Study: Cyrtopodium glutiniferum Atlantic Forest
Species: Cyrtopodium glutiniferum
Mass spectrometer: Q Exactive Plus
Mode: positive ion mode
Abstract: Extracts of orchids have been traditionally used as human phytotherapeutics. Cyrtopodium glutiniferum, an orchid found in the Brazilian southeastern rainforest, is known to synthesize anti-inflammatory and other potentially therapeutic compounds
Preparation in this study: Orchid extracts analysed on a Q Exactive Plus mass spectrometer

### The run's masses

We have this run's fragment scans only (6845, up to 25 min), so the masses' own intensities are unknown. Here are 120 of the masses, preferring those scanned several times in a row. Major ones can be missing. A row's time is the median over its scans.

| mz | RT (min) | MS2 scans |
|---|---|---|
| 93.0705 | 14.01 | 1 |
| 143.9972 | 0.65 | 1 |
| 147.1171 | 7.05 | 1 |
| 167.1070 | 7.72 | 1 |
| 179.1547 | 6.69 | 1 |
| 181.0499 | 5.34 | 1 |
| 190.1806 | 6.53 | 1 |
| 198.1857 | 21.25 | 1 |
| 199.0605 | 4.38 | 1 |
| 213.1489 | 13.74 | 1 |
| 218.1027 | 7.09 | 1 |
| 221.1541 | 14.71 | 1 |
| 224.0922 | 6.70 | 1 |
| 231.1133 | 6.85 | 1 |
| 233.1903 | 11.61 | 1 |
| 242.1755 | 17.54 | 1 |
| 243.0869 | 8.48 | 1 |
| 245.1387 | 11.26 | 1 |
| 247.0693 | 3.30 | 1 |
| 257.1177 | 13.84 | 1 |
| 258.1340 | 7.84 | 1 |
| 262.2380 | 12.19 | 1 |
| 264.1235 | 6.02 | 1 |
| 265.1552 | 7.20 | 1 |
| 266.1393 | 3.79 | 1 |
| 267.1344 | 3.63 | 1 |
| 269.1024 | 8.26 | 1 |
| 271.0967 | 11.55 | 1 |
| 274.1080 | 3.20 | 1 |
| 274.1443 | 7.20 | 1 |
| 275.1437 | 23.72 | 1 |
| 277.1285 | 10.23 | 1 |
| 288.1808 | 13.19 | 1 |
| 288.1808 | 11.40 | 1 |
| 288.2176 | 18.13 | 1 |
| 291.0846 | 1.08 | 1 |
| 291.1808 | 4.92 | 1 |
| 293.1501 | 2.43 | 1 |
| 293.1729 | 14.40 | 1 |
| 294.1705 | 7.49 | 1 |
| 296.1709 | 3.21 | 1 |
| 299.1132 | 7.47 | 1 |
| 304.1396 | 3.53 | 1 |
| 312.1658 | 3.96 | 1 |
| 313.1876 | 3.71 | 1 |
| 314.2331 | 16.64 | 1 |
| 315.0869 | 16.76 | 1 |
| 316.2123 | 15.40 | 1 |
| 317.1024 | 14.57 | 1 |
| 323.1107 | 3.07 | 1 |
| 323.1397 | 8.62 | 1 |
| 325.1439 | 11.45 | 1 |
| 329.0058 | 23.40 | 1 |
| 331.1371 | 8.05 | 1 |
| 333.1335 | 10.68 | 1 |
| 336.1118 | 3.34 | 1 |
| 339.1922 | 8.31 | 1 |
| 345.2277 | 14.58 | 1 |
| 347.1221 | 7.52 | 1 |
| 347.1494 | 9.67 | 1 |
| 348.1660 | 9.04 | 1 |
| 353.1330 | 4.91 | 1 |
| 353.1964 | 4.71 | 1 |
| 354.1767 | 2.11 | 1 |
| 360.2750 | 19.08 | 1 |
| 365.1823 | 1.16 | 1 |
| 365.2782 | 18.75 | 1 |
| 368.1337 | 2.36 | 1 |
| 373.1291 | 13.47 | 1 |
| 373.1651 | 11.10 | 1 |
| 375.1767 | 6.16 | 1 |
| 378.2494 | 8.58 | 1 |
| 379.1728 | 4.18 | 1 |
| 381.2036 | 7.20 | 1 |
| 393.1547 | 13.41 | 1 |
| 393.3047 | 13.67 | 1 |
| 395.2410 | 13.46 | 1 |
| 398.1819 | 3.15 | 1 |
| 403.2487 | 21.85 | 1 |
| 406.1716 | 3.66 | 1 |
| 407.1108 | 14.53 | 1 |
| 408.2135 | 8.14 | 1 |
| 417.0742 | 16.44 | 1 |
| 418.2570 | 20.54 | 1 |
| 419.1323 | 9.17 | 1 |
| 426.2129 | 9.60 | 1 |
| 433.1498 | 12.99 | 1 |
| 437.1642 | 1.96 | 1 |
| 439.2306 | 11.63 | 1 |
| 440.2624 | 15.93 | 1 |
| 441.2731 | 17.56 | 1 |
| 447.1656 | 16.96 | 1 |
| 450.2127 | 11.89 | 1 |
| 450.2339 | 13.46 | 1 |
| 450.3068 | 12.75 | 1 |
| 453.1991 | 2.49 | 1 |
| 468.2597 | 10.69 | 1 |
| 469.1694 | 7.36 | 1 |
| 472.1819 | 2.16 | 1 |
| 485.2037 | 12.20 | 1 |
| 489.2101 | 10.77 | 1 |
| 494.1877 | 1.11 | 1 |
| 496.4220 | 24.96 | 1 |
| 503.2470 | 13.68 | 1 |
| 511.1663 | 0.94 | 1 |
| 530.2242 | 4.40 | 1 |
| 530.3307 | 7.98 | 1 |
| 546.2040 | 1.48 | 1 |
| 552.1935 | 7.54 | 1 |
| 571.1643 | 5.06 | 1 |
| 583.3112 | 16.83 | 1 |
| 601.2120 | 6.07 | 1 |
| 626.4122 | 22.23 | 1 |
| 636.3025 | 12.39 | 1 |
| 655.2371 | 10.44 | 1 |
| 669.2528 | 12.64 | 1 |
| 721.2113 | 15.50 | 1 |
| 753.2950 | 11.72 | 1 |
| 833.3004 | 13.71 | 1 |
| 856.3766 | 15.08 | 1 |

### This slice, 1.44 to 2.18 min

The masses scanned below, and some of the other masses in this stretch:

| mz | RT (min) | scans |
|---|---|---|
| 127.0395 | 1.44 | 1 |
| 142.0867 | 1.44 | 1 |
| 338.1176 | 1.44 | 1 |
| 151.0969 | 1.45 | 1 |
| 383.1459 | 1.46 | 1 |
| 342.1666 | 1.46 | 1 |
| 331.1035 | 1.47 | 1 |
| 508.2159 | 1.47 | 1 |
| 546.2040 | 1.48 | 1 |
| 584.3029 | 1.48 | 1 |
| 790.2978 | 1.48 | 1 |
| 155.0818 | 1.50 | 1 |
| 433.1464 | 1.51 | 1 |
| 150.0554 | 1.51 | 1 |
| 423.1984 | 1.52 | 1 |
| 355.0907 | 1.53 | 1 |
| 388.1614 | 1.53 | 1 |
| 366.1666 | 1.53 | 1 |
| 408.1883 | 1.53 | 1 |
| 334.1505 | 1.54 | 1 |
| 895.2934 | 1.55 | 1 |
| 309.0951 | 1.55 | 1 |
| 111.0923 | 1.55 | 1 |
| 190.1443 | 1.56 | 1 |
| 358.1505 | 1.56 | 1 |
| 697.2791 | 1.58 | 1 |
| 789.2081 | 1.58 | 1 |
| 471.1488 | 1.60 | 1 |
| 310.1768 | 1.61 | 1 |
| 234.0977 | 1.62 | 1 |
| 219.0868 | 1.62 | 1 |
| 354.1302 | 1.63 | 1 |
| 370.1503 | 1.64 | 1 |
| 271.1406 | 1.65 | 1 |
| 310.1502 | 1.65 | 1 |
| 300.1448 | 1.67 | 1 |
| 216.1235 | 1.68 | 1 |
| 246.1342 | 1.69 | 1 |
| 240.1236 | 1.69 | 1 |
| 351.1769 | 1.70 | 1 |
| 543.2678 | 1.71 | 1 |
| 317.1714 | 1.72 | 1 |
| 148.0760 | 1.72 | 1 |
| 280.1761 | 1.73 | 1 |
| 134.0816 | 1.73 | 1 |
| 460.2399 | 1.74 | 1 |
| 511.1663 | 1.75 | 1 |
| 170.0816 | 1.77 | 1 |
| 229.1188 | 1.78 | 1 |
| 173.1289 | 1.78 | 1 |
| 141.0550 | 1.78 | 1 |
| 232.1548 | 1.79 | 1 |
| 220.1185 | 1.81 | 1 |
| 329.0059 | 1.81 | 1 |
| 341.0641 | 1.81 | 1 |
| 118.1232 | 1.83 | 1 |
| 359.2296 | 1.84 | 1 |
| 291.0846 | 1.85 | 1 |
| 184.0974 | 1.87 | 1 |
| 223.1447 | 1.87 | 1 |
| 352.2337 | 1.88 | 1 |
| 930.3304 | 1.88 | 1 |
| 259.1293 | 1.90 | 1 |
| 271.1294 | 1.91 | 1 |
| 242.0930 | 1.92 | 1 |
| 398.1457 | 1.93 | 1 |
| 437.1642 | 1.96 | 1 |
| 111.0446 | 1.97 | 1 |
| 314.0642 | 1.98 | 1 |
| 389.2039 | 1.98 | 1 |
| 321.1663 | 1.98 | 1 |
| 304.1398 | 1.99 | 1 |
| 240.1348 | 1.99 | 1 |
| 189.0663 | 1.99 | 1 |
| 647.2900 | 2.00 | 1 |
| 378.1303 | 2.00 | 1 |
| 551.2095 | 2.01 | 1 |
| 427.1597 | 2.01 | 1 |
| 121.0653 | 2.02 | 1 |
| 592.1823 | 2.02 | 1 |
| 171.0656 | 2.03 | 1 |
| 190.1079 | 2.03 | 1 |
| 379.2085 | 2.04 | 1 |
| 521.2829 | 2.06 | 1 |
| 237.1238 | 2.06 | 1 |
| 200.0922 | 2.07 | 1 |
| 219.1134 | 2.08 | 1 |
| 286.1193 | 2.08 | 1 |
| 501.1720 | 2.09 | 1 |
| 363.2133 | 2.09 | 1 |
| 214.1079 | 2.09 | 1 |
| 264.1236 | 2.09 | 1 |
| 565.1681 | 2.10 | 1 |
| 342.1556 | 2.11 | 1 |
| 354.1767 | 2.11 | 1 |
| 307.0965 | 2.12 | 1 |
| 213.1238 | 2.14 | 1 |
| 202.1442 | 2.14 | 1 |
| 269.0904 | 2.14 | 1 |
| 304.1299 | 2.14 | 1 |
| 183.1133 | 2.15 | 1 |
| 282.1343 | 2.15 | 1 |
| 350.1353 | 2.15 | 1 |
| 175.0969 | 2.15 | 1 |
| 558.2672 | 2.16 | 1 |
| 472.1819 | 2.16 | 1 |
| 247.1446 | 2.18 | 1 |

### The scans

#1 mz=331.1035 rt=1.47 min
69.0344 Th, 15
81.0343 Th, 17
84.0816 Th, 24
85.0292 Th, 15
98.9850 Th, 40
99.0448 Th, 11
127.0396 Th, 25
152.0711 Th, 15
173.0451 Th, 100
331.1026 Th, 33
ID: By mass alone: 152.0711 C8H10NO2+, 127.0396 C6H7O3+, 99.0448 C5H7O2+, 85.0292 C4H5O2+, 84.0816 C5H10N+, 81.0343 C5H5O+. Possible markers: 84.0816 (lysine or pipecolate immonium). No confident formula. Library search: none.

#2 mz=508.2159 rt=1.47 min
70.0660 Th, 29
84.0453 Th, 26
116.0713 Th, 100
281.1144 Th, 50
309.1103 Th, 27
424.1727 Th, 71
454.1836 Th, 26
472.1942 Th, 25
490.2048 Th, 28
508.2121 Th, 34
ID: Likely formula C20H33N3O12 ([M+H]+, ion C20H34N3O12+).
Peak formulas, by exact mass:
- 70.0660 = C4H8N+
- 84.0453 = C4H6NO+
- 116.0713 = C5H10NO2+
- 281.1144 = C13H17N2O5+
- 424.1727 = C19H26N3O8+
- 454.1836 = C20H28N3O9+
- 472.1942 = C20H30N3O10+
- 490.2048 = C20H32N3O11+
- 508.2121 = C20H34N3O12+ (precursor)
Structure candidates for C20H33N3O12 [M+H]+, most likely first:
- CC(O)C(NCC(=O)C(O)C(O)C(O)CO)C(=O)NC(CCC(=O)O)C(=O)N1CCCC1C(=O)O (in silico): 5%
- CC(O)C(NC(=O)C(CCC(=O)O)NCC(=O)C(O)C(O)C(O)CO)C(=O)N1CCCC1C(=O)O (in silico): 5%
- not listed: 90%

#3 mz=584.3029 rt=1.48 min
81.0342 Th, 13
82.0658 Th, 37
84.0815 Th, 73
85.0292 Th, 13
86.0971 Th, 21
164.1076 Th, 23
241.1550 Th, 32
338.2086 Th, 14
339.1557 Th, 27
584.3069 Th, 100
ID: By mass alone: 164.1076 C10H14NO+, 86.0971 C5H12N+, 85.0292 C4H5O2+, 84.0815 C5H10N+, 82.0658 C5H8N+, 81.0342 C5H5O+. Possible markers: 86.0971 (leucine or isoleucine immonium), 84.0815 (lysine or pipecolate immonium). No confident formula. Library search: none.

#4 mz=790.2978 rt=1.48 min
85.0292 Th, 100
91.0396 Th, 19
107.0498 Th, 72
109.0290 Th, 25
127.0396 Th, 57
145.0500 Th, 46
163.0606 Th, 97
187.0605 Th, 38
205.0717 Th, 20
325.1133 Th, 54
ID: By mass alone: 127.0396 C6H7O3+, 109.0290 C6H5O2+, 107.0498 C7H7O+, 91.0396 C3H7O3+, 85.0292 C4H5O2+. No confident formula. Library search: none.

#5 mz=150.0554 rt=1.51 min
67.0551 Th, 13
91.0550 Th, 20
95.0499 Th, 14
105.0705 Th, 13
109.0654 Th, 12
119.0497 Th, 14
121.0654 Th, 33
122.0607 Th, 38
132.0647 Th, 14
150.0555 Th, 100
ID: Ion formula probably C8H8NO2+.

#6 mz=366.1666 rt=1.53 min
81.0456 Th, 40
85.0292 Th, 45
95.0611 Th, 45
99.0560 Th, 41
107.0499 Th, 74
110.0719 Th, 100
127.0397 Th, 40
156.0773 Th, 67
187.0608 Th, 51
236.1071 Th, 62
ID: Ion formula probably C17H24N3O6+.
Peak formulas, by exact mass:
- 81.0456 = C4H5N2+
- 85.0292 = C4H5O2+
- 95.0611 = C5H7N2+
- 99.0560 = C4H7N2O+
- 107.0499 = C7H7O+
- 110.0719 = C5H8N3+
- 127.0397 = C6H7O3+
- 156.0773 = C6H10N3O2+
- 187.0608 = C8H11O5+

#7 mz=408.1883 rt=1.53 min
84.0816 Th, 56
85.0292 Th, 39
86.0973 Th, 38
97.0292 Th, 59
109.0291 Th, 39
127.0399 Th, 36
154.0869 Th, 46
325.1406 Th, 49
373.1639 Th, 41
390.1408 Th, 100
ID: Ion formula probably C17H30NO10+. This scan alone may not settle the call.
Peak formulas, by exact mass:
- 85.0292 = C4H5O2+
- 97.0292 = C5H5O2+
- 109.0291 = C6H5O2+
- 127.0399 = C6H7O3+
- 154.0869 = C8H12NO2+

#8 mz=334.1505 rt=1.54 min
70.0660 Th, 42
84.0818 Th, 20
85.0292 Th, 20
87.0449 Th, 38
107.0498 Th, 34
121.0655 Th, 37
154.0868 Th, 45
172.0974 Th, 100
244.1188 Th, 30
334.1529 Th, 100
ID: Likely formula C14H23NO8 ([M+H]+, ion C14H24NO8+).
Peak formulas, by exact mass:
- 70.0660 = C4H8N+
- 84.0818 = C5H10N+
- 85.0292 = C4H5O2+
- 87.0449 = C4H7O2+
- 107.0498 = C7H7O+
- 121.0655 = C8H9O+
- 154.0868 = C8H12NO2+
- 172.0974 = C8H14NO3+
- 244.1188 = C11H18NO5+
- 334.1529 = C14H24NO8+ (precursor)

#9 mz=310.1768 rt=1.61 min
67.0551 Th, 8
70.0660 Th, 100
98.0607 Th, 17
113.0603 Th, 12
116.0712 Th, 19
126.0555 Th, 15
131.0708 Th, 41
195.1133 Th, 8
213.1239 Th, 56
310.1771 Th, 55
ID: [M+H]+ of C15H23N3O4; a weak lead is Pro-Pro-Pro, O=C(O)C1CCCN1C(=O)C1CCCN1C(=O)C1CCCN1 or something close to it. Likely class: Polypeptides.
Peak formulas, by exact mass:
- 67.0551 = C5H7+
- 70.0660 = C4H8N+
- 98.0607 = C5H8NO+
- 113.0603 = C6H9O2+
- 116.0712 = C5H10NO2+
- 126.0555 = C6H8NO2+
- 131.0708 = C6H11O3+
- 195.1133 = C10H15N2O2+
- 213.1239 = C10H17N2O3+
- 310.1771 = C15H24N3O4+ (precursor)

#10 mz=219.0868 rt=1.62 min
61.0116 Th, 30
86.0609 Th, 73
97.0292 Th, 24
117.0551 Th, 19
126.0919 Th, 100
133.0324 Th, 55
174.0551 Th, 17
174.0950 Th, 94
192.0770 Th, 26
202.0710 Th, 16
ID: Composition C9H15O6+; not identified further. Another ion of the same compound would help confirm this. Some main peaks are unassigned, so the spectrum may be mixed.

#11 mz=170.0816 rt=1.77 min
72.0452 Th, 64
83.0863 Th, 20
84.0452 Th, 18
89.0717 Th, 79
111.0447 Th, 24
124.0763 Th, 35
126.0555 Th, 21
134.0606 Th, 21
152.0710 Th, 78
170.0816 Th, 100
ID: Composition C8H12NO3+; not identified further.
Peak formulas, by exact mass:
- 72.0452 = C3H6NO+
- 83.0863 = C6H11+
- 84.0452 = C4H6NO+
- 111.0447 = C6H7O2+
- 124.0763 = C7H10NO+
- 126.0555 = C6H8NO2+
- 134.0606 = C8H8NO+
- 152.0710 = C8H10NO2+
- 170.0816 = C8H12NO3+ (precursor)

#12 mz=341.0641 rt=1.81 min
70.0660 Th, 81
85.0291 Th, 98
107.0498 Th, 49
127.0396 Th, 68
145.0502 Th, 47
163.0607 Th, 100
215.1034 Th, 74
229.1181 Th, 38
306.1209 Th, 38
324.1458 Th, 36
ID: By mass alone: 145.0502 C6H9O4+, 127.0396 C6H7O3+, 107.0498 C7H7O+, 85.0291 C4H5O2+, 70.0660 C4H8N+. Possible markers: 70.0660 (proline immonium). No confident formula. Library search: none.

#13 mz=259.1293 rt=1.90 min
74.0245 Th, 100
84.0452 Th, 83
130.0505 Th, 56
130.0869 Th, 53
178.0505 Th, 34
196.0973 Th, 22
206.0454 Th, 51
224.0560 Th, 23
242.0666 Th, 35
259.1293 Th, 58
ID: Likely formula C11H18N2O5 ([M+H]+, ion C11H19N2O5+).
Peak formulas, by exact mass:
- 74.0245 = C2H4NO2+
- 84.0452 = C4H6NO+
- 130.0505 = C5H8NO3+
- 130.0869 = C6H12NO2+
- 178.0505 = C9H8NO3+
- 196.0973 = C10H14NO3+
- 259.1293 = C11H19N2O5+ (precursor)

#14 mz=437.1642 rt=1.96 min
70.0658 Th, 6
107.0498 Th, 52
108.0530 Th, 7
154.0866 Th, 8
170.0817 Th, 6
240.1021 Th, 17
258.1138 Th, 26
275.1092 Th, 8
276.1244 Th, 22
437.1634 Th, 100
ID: By mass alone: 170.0817 C8H12NO3+, 154.0866 C8H12NO2+, 107.0498 C7H7O+, 70.0658 C4H8N+. No confident formula. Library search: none.

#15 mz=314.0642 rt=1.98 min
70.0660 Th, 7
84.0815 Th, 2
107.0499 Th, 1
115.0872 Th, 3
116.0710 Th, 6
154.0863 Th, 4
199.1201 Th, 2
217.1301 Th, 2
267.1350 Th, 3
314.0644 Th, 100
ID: Composition C11H17KNO7+; not identified further. Another ion of the same compound would help confirm this.
Peak formulas, by exact mass:
- 70.0660 = C4H8N+
- 84.0815 = C5H10N+
- 107.0499 = C7H7O+
- 116.0710 = C5H10NO2+
- 154.0863 = C8H12NO2+
- 314.0644 = C11H17KNO7+ (precursor)

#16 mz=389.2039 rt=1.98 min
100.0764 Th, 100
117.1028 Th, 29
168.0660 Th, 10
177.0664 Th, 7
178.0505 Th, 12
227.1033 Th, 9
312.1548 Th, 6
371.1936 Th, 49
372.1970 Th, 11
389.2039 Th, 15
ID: Likely formula C16H28N4O7 ([M+H]+, ion C16H29N4O7+).
Peak formulas, by exact mass:
- 100.0764 = C5H10NO+
- 117.1028 = C5H13N2O+
- 168.0660 = C8H10NO3+
- 177.0664 = C9H9N2O2+
- 178.0505 = C9H8NO3+
- 227.1033 = C10H15N2O4+
- 371.1936 = C16H27N4O6+
- 389.2039 = C16H29N4O7+ (precursor)
Structure candidates for C16H28N4O7 [M+H]+, most likely first:
- CC(=O)NCCCNC(=O)CC(O)(CC(=O)NCCCNC(C)=O)C(=O)O (in silico): 21%
- not listed: 79%

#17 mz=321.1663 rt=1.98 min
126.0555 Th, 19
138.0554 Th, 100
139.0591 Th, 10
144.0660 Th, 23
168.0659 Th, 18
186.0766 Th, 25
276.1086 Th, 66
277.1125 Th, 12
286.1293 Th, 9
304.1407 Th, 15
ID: Composition C13H25N2O7+; not identified further.
Peak formulas, by exact mass:
- 126.0555 = C6H8NO2+
- 138.0554 = C7H8NO2+
- 144.0660 = C6H10NO3+
- 168.0659 = C8H10NO3+
- 186.0766 = C8H12NO4+
- 276.1086 = C11H18NO7+
- 286.1293 = C13H20NO6+
- 304.1407 = C13H22NO7+

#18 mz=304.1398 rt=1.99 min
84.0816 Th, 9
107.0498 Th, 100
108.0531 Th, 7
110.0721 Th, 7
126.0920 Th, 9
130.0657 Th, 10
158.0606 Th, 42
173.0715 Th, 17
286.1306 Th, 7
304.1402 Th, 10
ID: Composition C13H22NO7+; not identified further.
Peak formulas, by exact mass:
- 84.0816 = C5H10N+
- 107.0498 = C7H7O+
- 126.0920 = C7H12NO+
- 130.0657 = C9H8N+
- 158.0606 = C10H8NO+
- 286.1306 = C13H20NO6+
- 304.1402 = C13H22NO7+ (precursor)

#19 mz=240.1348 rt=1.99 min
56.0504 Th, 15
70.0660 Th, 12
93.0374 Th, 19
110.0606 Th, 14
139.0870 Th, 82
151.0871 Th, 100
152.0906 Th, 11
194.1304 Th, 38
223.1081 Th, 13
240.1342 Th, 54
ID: Ion formula probably C11H18N3O3+.
Peak formulas, by exact mass:
- 56.0504 = C3H6N+
- 70.0660 = C4H8N+
- 110.0606 = C6H8NO+
- 139.0870 = C7H11N2O+
- 151.0871 = C8H11N2O+
- 194.1304 = C10H16N3O+
- 223.1081 = C11H15N2O3+
- 240.1342 = C11H18N3O3+ (precursor)

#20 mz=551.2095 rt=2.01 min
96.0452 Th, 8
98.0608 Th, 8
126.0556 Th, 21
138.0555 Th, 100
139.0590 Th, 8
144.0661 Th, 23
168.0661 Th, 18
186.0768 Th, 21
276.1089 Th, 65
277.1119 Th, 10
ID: Composition C22H35N2O14+; not identified further.
Peak formulas, by exact mass:
- 96.0452 = C5H6NO+
- 98.0608 = C5H8NO+
- 126.0556 = C6H8NO2+
- 138.0555 = C7H8NO2+
- 144.0661 = C6H10NO3+
- 168.0661 = C8H10NO3+
- 186.0768 = C8H12NO4+
- 276.1089 = C11H18NO7+

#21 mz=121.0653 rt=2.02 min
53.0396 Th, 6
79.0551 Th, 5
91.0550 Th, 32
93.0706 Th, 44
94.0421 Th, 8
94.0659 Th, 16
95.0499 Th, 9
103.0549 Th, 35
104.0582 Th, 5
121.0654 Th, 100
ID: Composition C8H9O+; not identified further.
Peak formulas, by exact mass:
- 53.0396 = C4H5+
- 79.0551 = C6H7+
- 91.0550 = C7H7+
- 93.0706 = C7H9+
- 94.0421 = C6H6O+•
- 95.0499 = C6H7O+
- 103.0549 = C8H7+
- 121.0654 = C8H9O+ (precursor)

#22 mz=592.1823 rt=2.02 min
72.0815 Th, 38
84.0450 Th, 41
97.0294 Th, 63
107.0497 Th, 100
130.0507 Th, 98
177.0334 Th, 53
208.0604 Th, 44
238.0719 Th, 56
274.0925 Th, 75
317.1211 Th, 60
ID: By mass alone: 130.0507 C5H8NO3+, 107.0497 C7H7O+, 97.0294 C5H5O2+, 84.0450 C4H6NO+, 72.0815 C4H10N+. Possible markers: 84.0450 (glutamate or glutamine fragment). No confident formula. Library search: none.

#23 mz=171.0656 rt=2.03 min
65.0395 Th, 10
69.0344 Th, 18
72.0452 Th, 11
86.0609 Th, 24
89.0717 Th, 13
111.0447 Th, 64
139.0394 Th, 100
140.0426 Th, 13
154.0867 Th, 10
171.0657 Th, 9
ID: Likely formula C8H10O4 ([M+H]+, ion C8H11O4+).
Peak formulas, by exact mass:
- 65.0395 = C5H5+
- 69.0344 = C4H5O+
- 111.0447 = C6H7O2+
- 139.0394 = C7H7O3+
- 171.0657 = C8H11O4+ (precursor)

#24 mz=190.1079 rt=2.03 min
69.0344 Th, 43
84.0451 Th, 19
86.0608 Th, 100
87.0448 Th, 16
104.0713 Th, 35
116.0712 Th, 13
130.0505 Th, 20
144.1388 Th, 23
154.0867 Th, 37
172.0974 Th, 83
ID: Composition C8H16NO4+; not identified further.
Peak formulas, by exact mass:
- 69.0344 = C4H5O+
- 84.0451 = C4H6NO+
- 86.0608 = C4H8NO+
- 87.0448 = C4H7O2+
- 104.0713 = C4H10NO2+
- 116.0712 = C5H10NO2+
- 130.0505 = C5H8NO3+
- 154.0867 = C8H12NO2+
- 172.0974 = C8H14NO3+

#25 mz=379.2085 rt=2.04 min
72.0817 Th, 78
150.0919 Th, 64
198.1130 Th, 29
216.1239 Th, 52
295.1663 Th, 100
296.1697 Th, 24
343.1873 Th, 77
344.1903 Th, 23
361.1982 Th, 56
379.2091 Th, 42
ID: Likely formula C16H30N2O8 ([M+H]+, ion C16H31N2O8+).
Peak formulas, by exact mass:
- 72.0817 = C4H10N+
- 150.0919 = C9H12NO+
- 198.1130 = C10H16NO3+
- 216.1239 = C10H18NO4+
- 295.1663 = C15H23N2O4+
- 343.1873 = C16H27N2O6+
- 361.1982 = C16H29N2O7+
- 379.2091 = C16H31N2O8+ (precursor)
Structure candidates for C16H30N2O8 [M+H]+, most likely first:
- CC(C)C(NC(=O)C(NCC(=O)C(O)C(O)C(O)CO)C(C)C)C(=O)O (in silico): 12%
- CC(C)C(NC(=O)C(NCC1(O)OC(CO)C(O)C1O)C(C)C)C(=O)O (in silico): 4%
- not listed: 84%

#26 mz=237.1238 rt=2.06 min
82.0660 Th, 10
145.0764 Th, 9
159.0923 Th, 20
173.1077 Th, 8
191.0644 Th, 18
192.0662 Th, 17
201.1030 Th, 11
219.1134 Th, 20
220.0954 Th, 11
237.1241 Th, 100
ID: Composition C12H17N2O3+; not identified further.
Peak formulas, by exact mass:
- 82.0660 = C5H8N+
- 145.0764 = C9H9N2+
- 159.0923 = C10H11N2+
- 173.1077 = C11H13N2+
- 192.0662 = C10H10NO3+
- 201.1030 = C12H13N2O+
- 219.1134 = C12H15N2O2+
- 237.1241 = C12H17N2O3+ (precursor)

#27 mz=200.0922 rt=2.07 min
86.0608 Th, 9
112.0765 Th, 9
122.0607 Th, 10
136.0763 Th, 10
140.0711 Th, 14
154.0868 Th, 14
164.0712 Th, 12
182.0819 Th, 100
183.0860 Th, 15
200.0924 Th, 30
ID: Composition C9H14NO4+; not identified further.
Peak formulas, by exact mass:
- 86.0608 = C4H8NO+
- 112.0765 = C6H10NO+
- 122.0607 = C7H8NO+
- 136.0763 = C8H10NO+
- 140.0711 = C7H10NO2+
- 154.0868 = C8H12NO2+
- 164.0712 = C9H10NO2+
- 182.0819 = C9H12NO3+
- 200.0924 = C9H14NO4+ (precursor)

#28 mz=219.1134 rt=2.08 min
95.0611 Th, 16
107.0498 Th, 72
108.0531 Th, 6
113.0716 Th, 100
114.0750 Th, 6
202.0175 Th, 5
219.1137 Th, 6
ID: Composition C12H15N2O2+; not identified further.
Peak formulas, by exact mass:
- 95.0611 = C5H7N2+
- 107.0498 = C7H7O+
- 113.0716 = C5H9N2O+
- 219.1137 = C12H15N2O2+ (precursor)

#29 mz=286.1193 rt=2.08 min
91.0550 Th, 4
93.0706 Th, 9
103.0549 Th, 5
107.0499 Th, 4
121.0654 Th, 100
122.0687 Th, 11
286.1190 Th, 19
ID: Ion formula probably C15H16N3O3+.
Peak formulas, by exact mass:
- 93.0706 = C7H9+
- 103.0549 = C8H7+
- 121.0654 = C8H9O+
- 286.1190 = C15H16N3O3+ (precursor)

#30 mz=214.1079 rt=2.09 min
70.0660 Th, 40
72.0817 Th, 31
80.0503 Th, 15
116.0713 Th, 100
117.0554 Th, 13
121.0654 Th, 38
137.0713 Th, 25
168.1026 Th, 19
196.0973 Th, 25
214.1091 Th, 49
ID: Composition C10H16NO4+; not identified further.
Peak formulas, by exact mass:
- 70.0660 = C4H8N+
- 72.0817 = C4H10N+
- 80.0503 = C5H6N+
- 116.0713 = C5H10NO2+
- 117.0554 = C5H9O3+
- 121.0654 = C8H9O+
- 168.1026 = C9H14NO2+
- 196.0973 = C10H14NO3+
- 214.1091 = C10H16NO4+ (precursor)

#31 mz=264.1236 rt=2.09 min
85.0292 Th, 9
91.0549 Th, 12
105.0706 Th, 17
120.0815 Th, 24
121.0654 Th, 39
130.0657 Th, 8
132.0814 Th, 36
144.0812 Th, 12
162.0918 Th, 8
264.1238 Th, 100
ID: Composition C14H18NO4+; not identified further.
Peak formulas, by exact mass:
- 85.0292 = C4H5O2+
- 91.0549 = C7H7+
- 105.0706 = C8H9+
- 120.0815 = C8H10N+
- 121.0654 = C8H9O+
- 130.0657 = C9H8N+
- 132.0814 = C9H10N+
- 144.0812 = C10H10N+
- 162.0918 = C10H12NO+
- 264.1238 = C14H18NO4+ (precursor)

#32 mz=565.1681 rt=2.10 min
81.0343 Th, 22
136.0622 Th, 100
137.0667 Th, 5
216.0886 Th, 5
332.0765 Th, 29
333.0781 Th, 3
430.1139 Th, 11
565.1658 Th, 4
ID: Likely formula C20H25N10O8P ([M+H]+, ion C20H26N10O8P+).
Peak formulas, by exact mass:
- 81.0343 = C5H5O+
- 136.0622 = C5H6N5+
- 565.1658 = C20H26N10O8P+ (precursor)
Structure candidates for C20H25N10O8P [M+H]+, most likely first:
- dApdA, Nc1ncnc2c1ncn2C1CC(O)C(COP(=O)(O)OC2CC(n3cnc4c(N)ncnc43)OC2CO)O1: 26%
- Nc1ncnc2c1ncn2C1CC(O)C(COP(=O)(O)OCC2OC(n3cnc4c(N)ncnc43)CC2O)O1: 19%
- not listed: 55%

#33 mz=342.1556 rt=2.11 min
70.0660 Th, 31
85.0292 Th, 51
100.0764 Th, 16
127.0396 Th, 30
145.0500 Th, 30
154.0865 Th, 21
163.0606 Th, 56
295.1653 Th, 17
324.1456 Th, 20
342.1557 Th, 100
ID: Composition C16H24NO7+; not identified further.
Peak formulas, by exact mass:
- 70.0660 = C4H8N+
- 85.0292 = C4H5O2+
- 100.0764 = C5H10NO+
- 127.0396 = C6H7O3+
- 145.0500 = C6H9O4+
- 154.0865 = C8H12NO2+
- 163.0606 = C6H11O5+
- 324.1456 = C16H22NO6+
- 342.1557 = C16H24NO7+ (precursor)

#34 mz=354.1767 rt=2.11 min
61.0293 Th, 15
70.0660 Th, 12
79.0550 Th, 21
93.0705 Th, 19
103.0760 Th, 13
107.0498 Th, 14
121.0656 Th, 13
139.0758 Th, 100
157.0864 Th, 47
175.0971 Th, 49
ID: Likely formula C14H24O9 ([M+NH4]+, ion C14H28NO9+).
Peak formulas, by exact mass:
- 61.0293 = C2H5O2+
- 79.0550 = C6H7+
- 93.0705 = C7H9+
- 103.0760 = C5H11O2+
- 107.0498 = C7H7O+
- 121.0656 = C8H9O+
- 139.0758 = C8H11O2+
- 157.0864 = C8H13O3+
- 175.0971 = C8H15O4+
Structure candidates for C14H24O9 [M+NH4]+, most likely first:
- O=C(O)CC1(O)CCC(OC2OC(CO)C(O)C(O)C2O)CC1 (in silico): 9%
- O=C(O)CC1(OC2OC(CO)C(O)C(O)C2O)CCC(O)CC1: 9%
- not listed: 82%

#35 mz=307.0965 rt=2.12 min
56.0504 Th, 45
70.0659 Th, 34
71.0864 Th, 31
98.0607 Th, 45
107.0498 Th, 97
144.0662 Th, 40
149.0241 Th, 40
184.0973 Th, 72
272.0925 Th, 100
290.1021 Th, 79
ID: By mass alone: 144.0662 C6H10NO3+, 107.0498 C7H7O+, 98.0607 C5H8NO+, 71.0864 C5H11+, 70.0659 C4H8N+. Possible markers: 70.0659 (proline immonium). No confident formula. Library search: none.

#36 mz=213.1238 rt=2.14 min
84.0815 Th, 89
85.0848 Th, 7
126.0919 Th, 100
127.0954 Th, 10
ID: Composition C10H17N2O3+; not identified further.
Peak formulas, by exact mass:
- 84.0815 = C5H10N+
- 126.0919 = C7H12NO+

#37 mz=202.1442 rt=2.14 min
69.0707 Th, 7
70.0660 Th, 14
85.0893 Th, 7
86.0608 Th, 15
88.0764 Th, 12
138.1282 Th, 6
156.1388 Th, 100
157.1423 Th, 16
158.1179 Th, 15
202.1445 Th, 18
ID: Likely formula C10H19NO3 ([M+H]+, ion C10H20NO3+).
Peak formulas, by exact mass:
- 69.0707 = C5H9+
- 70.0660 = C4H8N+
- 86.0608 = C4H8NO+
- 88.0764 = C4H10NO+
- 138.1282 = C9H16N+
- 156.1388 = C9H18NO+
- 158.1179 = C8H16NO2+
- 202.1445 = C10H20NO3+ (precursor)
Structure candidates for C10H19NO3 [M+H]+, most likely first:
- CC(=O)C(C)NC(CC(C)C)C(=O)O (in silico): 8%
- CCC(C)C(NC(C)C(C)=O)C(=O)O (in silico): 7%
- not listed: 85%

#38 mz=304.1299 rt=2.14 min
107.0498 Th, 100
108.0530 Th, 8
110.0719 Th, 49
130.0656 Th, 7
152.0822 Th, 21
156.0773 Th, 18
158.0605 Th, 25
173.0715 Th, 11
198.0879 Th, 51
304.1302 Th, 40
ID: Likely formula C15H17N3O4 ([M+H]+, ion C15H18N3O4+).
Peak formulas, by exact mass:
- 107.0498 = C7H7O+
- 110.0719 = C5H8N3+
- 130.0656 = C9H8N+
- 152.0822 = C7H10N3O+
- 156.0773 = C6H10N3O2+
- 158.0605 = C10H8NO+
- 173.0715 = C10H9N2O+
- 198.0879 = C8H12N3O3+
- 304.1302 = C15H18N3O4+ (precursor)

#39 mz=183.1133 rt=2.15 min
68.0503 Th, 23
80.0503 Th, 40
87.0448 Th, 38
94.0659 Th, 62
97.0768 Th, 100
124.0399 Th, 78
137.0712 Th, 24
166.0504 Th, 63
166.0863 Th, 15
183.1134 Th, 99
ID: Composition C9H15N2O2+; not identified further.
Peak formulas, by exact mass:
- 68.0503 = C4H6N+
- 80.0503 = C5H6N+
- 87.0448 = C4H7O2+
- 94.0659 = C6H8N+
- 97.0768 = C5H9N2+
- 124.0399 = C6H6NO2+
- 137.0712 = C7H9N2O+
- 166.0863 = C9H12NO2+
- 183.1134 = C9H15N2O2+ (precursor)

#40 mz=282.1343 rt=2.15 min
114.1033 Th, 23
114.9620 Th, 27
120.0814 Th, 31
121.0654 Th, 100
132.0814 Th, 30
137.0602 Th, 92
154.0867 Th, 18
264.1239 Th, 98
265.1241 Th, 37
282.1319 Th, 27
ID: Composition C14H20NO5+; not identified further.
Peak formulas, by exact mass:
- 120.0814 = C8H10N+
- 121.0654 = C8H9O+
- 132.0814 = C9H10N+
- 137.0602 = C8H9O2+
- 154.0867 = C8H12NO2+
- 264.1239 = C14H18NO4+
- 282.1319 = C14H20NO5+ (precursor)
Structure candidates for C14H19NO5 [M+H]+, most likely first:
- O=C(O)CCCC(NCCc1ccc(O)cc1)C(=O)O: 10%
- not listed: 90%

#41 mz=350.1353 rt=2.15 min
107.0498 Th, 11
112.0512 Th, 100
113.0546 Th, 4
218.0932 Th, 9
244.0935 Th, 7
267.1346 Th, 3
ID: Likely formula C16H19N3O6 ([M+H]+, ion C16H20N3O6+).
Peak formulas, by exact mass:
- 107.0498 = C7H7O+
- 112.0512 = C4H6N3O+
- 218.0932 = C11H12N3O2+
- 244.0935 = C9H14N3O5+
Structure candidates for C16H19N3O6 [M+H]+, most likely first:
- O=c1nc(NCc2ccccc2O)ccn1C1OC(CO)C(O)C1O (in silico): 18%
- not listed: 82%

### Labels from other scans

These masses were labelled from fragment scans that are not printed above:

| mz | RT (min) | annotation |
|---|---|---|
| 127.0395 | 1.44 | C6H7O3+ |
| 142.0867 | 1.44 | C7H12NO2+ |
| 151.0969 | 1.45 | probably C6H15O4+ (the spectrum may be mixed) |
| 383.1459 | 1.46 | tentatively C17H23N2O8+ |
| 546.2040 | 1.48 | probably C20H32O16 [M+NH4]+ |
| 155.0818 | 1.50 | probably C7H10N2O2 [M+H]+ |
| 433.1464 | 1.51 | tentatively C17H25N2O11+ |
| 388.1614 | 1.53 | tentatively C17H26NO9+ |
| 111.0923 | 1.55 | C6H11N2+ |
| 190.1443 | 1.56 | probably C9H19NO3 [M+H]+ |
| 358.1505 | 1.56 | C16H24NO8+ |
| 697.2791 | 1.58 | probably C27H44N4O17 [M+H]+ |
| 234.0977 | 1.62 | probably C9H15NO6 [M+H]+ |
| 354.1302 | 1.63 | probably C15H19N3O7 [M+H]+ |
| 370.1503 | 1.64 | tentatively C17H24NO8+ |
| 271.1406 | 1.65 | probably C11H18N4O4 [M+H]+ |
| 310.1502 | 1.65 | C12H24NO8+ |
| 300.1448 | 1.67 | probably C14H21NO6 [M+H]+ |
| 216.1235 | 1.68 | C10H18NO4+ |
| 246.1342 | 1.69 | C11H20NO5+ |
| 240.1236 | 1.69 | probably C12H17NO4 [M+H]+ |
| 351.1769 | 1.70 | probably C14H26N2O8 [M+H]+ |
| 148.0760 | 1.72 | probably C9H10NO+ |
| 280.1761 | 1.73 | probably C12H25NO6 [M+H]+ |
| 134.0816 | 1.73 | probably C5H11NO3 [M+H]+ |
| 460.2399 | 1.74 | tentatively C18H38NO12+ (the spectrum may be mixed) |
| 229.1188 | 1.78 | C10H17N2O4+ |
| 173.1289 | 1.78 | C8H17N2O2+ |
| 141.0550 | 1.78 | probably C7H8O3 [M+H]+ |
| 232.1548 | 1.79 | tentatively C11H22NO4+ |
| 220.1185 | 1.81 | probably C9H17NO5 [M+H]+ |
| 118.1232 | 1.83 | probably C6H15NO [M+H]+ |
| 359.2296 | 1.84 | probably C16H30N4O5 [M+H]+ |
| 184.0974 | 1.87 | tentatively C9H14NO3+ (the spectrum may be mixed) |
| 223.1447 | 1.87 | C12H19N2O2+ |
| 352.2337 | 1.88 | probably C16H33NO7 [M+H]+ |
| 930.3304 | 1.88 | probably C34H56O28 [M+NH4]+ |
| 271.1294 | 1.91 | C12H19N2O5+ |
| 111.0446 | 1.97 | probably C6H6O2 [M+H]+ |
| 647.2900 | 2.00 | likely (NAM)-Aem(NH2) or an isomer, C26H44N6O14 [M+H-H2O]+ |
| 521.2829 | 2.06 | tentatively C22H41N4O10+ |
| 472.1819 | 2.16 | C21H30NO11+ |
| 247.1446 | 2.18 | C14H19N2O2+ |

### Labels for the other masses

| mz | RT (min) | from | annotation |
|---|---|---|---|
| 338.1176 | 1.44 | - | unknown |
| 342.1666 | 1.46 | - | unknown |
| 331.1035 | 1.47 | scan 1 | unknown |
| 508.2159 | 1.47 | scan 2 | probably C20H33N3O12 [M+H]+ |
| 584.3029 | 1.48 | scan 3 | unknown |
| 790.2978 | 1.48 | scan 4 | unknown |
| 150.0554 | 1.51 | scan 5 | tentatively C8H8NO2+ |
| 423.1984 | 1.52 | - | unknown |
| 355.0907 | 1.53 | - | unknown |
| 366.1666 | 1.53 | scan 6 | tentatively C17H24N3O6+ |
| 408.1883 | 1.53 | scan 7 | tentatively C17H30NO10+ |
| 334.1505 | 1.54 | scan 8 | probably C14H23NO8 [M+H]+ |
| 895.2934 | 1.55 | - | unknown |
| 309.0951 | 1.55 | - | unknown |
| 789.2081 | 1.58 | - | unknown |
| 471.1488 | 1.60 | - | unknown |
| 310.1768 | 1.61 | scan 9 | tentatively Pro-Pro-Pro or an isomer, C15H23N3O4 [M+H]+ |
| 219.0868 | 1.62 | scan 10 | probably C9H15O6+ (the spectrum may be mixed) |
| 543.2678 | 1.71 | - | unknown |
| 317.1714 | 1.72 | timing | probably [M+NH4]+ of the molecule that gives 300.1448 (C14H21NO6) |
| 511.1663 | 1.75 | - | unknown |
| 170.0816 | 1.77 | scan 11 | C8H12NO3+ |
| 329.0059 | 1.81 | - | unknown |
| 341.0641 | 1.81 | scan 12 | unknown |
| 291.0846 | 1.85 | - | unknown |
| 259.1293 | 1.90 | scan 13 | probably C11H18N2O5 [M+H]+ |
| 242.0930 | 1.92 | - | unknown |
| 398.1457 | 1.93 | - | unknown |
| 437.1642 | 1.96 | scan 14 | unknown |
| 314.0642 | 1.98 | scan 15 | probably C11H17KNO7+ |
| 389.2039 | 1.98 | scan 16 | probably C16H28N4O7 [M+H]+ |
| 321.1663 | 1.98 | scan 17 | C13H25N2O7+ |
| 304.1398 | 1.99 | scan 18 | C13H22NO7+ |
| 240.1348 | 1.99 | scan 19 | tentatively C11H18N3O3+ |
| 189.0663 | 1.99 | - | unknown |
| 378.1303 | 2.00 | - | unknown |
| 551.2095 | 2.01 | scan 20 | C22H35N2O14+ |
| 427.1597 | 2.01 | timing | probably [M+K]+ of the molecule that gives 389.2039 (C16H28N4O7) |
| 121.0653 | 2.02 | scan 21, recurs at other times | C8H9O+ (perhaps background, or a peak's tail) |
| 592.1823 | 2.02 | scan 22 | unknown |
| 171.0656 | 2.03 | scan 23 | probably C8H10O4 [M+H]+ |
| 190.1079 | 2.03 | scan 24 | C8H16NO4+ |
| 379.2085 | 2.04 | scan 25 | probably C16H30N2O8 [M+H]+ |
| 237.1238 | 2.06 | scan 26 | C12H17N2O3+ |
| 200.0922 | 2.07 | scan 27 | C9H14NO4+ |
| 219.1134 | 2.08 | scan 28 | C12H15N2O2+ |
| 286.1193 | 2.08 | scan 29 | tentatively C15H16N3O3+ |
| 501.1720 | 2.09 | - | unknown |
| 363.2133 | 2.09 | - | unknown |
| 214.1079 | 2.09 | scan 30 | C10H16NO4+ |
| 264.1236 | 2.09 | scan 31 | C14H18NO4+ |
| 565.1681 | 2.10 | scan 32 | probably C20H25N10O8P [M+H]+ |
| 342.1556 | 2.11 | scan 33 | C16H24NO7+ |
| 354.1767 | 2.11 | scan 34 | probably C14H24O9 [M+NH4]+ |
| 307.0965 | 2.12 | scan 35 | unknown |
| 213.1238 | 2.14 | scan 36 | C10H17N2O3+ |
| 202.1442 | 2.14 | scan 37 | probably C10H19NO3 [M+H]+ |
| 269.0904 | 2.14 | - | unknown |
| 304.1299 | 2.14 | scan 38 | probably C15H17N3O4 [M+H]+ |
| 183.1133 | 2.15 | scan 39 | C9H15N2O2+ |
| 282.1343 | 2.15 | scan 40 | C14H20NO5+ |
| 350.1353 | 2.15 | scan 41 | probably C16H19N3O6 [M+H]+ |
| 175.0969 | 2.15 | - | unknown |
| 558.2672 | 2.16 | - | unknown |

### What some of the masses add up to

- At 1.67 min, 2 masses probably come from one molecule, C14H21NO6: 300.1448 [M+H]+ and 317.1714 [M+NH4]+.
- At 1.98 min, 2 masses probably come from one molecule, C16H28N4O7: 389.2039 [M+H]+ and 427.1597 [M+K]+.